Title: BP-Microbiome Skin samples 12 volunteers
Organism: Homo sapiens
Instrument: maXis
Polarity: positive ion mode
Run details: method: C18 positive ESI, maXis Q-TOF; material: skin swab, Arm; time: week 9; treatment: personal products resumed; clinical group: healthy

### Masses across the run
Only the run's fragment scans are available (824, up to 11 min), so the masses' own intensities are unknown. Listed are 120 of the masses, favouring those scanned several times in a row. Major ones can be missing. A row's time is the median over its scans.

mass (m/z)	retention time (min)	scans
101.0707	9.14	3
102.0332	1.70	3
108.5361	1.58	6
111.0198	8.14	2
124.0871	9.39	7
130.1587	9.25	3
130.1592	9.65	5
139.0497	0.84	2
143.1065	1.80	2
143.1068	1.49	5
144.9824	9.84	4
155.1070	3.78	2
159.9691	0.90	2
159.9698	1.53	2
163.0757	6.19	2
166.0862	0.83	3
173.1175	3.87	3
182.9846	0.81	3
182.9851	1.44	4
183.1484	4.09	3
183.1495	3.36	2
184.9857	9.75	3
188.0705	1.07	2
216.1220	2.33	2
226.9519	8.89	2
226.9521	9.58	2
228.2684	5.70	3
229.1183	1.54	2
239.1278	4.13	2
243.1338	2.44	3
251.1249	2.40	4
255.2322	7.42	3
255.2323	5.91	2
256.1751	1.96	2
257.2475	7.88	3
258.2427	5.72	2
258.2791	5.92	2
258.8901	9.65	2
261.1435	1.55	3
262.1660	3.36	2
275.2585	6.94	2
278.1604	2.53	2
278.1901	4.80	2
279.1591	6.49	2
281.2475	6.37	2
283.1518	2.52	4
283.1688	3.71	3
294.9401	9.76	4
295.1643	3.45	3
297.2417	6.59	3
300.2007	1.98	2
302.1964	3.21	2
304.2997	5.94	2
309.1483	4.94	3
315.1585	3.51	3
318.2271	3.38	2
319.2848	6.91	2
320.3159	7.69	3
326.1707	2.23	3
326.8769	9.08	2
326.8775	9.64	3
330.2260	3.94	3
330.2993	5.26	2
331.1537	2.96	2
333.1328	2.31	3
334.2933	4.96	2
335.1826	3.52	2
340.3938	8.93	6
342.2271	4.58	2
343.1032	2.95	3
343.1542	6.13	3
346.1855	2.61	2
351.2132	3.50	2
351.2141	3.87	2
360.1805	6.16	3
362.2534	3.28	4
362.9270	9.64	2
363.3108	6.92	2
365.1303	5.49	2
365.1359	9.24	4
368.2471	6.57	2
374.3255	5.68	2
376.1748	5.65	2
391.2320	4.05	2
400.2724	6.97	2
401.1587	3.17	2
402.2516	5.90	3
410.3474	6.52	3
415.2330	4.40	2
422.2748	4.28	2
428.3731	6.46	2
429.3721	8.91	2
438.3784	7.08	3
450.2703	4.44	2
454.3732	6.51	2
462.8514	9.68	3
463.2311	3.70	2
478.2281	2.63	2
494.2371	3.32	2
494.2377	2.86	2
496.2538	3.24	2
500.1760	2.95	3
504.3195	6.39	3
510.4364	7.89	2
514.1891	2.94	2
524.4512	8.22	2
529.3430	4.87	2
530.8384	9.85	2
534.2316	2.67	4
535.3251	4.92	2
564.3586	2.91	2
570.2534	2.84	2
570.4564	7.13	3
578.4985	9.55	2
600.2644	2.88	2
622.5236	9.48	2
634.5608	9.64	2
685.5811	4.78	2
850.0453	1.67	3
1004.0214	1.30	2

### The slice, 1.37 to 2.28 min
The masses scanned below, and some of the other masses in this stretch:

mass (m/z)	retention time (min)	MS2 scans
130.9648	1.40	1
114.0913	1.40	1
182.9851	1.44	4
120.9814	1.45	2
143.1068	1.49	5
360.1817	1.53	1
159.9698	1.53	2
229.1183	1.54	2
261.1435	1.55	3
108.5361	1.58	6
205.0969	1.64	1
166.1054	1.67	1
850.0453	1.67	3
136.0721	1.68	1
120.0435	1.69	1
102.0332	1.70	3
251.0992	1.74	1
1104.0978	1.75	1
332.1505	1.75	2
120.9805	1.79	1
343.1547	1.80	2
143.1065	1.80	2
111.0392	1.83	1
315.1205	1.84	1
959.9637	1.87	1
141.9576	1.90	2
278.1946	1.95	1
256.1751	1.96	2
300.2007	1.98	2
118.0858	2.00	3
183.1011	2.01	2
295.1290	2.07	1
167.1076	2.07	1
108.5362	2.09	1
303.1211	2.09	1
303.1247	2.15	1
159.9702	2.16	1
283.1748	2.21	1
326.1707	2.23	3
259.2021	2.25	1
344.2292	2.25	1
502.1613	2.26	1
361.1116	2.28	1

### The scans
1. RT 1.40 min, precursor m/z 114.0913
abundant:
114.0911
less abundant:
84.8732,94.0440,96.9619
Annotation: Best ion formula, uncertain: C6H12NO+.

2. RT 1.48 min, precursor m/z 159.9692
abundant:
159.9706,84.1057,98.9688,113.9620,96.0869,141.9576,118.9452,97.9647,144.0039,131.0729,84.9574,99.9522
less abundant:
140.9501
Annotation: Losses from the precursor: H2O to 141.9576. Best ion formula, uncertain: C4H2NO4S+. A better scan would help confirm this. Some main peaks are unassigned, so the spectrum may be mixed.

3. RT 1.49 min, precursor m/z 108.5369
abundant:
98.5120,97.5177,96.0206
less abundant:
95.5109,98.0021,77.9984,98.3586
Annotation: Reads as inorganic or metal-containing ion. A better scan would help confirm this.

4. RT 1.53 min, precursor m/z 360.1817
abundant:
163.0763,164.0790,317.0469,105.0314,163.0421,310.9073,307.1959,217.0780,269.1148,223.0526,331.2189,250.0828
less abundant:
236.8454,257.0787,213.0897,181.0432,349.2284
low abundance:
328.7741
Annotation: Best ion formula, uncertain: C20H26NO5+. A better scan would help confirm this. Some main peaks are unassigned, so the spectrum may be mixed.

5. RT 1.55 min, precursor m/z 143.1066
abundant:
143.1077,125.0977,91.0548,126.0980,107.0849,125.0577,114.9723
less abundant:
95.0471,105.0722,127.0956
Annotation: Losses from the precursor: 2 H2O to 107.0849. Assigned ions: 107.0849 C8H11+, 91.0548 C7H7+. Likely formula C8H14O2 ([M+H]+, ion C8H15O2+).

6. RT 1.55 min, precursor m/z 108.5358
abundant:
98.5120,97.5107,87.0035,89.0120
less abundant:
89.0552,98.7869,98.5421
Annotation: Reads as inorganic or metal-containing ion. A better scan would help confirm this.

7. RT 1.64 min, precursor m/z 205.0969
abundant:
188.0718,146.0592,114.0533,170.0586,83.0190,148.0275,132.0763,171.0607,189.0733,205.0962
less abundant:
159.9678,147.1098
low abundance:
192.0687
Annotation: Losses from the precursor: H2O + NH3 to 170.0586. Fragment formulas: 188.0718 C11H10NO2+, 170.0586 C11H8NO+, 146.0592 C9H8NO+. Likely formula C11H12N2O2 ([M+H]+, ion C11H13N2O2+).
Structure candidates for C11H12N2O2 [M+H]+, most likely first: Tryptophan, NC(Cc1c[nH]c2ccccc12)C(=O)O: 0.30; 2-(1H-indol-3-ylmethylamino)acetic acid, O=C(O)CNCc1c[nH]c2ccccc12: 0.07; none of these: 0.63

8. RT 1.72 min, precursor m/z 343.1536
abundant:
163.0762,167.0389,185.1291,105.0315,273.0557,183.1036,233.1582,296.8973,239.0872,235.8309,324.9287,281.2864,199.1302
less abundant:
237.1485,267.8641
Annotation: Best ion formula, uncertain: C20H23O5+. A better scan would help confirm this. Some main peaks are unassigned, so the spectrum may be mixed.

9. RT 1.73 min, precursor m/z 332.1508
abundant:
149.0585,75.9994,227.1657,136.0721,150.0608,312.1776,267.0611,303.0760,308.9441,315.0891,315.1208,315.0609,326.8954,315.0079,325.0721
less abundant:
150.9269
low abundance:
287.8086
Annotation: Best ion formula, uncertain: C18H22NO5+. A better scan would help confirm this. Some main peaks are unassigned, so the spectrum may be mixed.

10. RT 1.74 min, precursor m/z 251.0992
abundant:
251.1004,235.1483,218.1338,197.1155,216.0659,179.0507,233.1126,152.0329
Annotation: Best ion formula, uncertain: C10H16N2NaO4+. This ion alone may not settle the call.

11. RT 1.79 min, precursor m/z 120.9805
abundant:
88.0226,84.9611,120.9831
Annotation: Reads as inorganic or metal-containing ion. A better scan would help confirm this.

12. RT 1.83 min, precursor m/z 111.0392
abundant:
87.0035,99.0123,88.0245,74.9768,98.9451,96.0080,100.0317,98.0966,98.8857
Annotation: Not annotated.

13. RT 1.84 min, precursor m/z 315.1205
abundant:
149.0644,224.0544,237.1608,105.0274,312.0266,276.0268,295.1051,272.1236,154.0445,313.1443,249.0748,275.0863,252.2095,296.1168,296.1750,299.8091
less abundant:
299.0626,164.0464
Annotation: Best ion formula, uncertain: C18H19O5+. A better scan would help confirm this. Some main peaks are unassigned, so the spectrum may be mixed.

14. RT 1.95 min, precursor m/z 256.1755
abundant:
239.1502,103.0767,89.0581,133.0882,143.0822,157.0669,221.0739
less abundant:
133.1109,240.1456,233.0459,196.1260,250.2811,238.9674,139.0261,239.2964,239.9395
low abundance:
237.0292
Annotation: Losses from the precursor: NH3 to 239.1502. Ion formula C10H26NO6+; adduct and structure open. A better scan would help confirm this.

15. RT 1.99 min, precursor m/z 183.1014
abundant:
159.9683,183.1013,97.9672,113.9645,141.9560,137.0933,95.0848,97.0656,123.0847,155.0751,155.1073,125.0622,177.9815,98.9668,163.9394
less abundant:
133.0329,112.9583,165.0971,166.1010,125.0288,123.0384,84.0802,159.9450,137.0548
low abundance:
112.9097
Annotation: Losses from the precursor: CO to 155.1073. By mass alone: 97.0656 C6H9O+.

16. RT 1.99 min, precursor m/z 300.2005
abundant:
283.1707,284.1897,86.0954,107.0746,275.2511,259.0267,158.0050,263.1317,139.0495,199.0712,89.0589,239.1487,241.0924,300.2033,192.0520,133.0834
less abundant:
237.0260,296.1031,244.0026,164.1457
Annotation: Ion formula C12H30NO7+; adduct and structure open. A better scan would help confirm this. Some main peaks are unassigned, so the spectrum may be mixed.

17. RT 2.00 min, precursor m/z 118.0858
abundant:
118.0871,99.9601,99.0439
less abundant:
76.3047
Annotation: Best ion formula, uncertain: C5H12NO2+. A better scan would help confirm this.

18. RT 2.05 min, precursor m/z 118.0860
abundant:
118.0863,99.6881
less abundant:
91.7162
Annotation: Best ion formula, uncertain: C5H12NO2+. A better scan would help confirm this.

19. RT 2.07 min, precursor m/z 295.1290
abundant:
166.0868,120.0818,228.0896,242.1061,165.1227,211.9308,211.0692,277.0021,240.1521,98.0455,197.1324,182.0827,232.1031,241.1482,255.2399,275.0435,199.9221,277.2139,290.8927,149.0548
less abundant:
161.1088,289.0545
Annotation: Losses from the precursor: C5H7NO3 to 166.0868. Ion formula C14H19N2O5+; adduct and structure open. A better scan would help confirm this.

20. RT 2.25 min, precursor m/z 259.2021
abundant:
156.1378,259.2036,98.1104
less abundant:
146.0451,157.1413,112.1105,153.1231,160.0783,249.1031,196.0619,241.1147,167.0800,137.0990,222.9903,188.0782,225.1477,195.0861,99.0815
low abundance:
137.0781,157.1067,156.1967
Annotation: By mass alone: 112.1105 C7H14N+, 99.0815 C6H11O+. Ranked ion formulas (unconfirmed): C13H27N2O3+ 0.12.

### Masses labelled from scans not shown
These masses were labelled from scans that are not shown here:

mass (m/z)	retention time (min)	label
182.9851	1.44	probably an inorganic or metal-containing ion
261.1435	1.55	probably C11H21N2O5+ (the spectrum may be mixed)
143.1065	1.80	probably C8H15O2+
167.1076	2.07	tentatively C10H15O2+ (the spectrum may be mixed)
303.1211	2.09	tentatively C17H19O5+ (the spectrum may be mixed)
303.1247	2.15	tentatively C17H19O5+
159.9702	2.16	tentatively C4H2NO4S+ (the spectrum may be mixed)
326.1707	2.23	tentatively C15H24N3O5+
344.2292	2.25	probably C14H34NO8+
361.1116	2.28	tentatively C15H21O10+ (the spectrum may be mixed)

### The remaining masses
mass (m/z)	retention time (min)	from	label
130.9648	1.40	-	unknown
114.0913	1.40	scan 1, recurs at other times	tentatively C6H12NO+ (perhaps background, or a peak's tail)
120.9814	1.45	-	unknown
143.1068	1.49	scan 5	probably C8H14O2 [M+H]+
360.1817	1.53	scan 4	tentatively C20H26NO5+ (the spectrum may be mixed)
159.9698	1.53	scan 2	tentatively C4H2NO4S+ (the spectrum may be mixed)
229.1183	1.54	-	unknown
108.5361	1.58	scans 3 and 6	probably an inorganic or metal-containing ion
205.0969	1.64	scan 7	probably C11H12N2O2 [M+H]+
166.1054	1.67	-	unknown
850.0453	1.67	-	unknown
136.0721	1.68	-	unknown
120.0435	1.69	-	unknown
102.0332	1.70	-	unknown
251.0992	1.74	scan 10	tentatively C10H16N2NaO4+
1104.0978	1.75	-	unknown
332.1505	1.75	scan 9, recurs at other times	tentatively C18H22NO5+ (the spectrum may be mixed) (perhaps background, or a peak's tail)
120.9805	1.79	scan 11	probably an inorganic or metal-containing ion
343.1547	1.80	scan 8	tentatively C20H23O5+ (the spectrum may be mixed)
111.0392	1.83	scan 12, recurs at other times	unknown (perhaps background, or a peak's tail)
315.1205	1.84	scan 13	tentatively C18H19O5+ (the spectrum may be mixed)
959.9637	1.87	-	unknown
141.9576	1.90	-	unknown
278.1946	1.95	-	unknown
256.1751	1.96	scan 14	probably C10H26NO6+
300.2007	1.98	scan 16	probably C12H30NO7+ (the spectrum may be mixed)
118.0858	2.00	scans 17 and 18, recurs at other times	tentatively C5H12NO2+ (perhaps background, or a peak's tail)
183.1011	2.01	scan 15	unknown
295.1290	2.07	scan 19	probably C14H19N2O5+
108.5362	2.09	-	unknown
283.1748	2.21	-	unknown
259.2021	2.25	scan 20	unknown
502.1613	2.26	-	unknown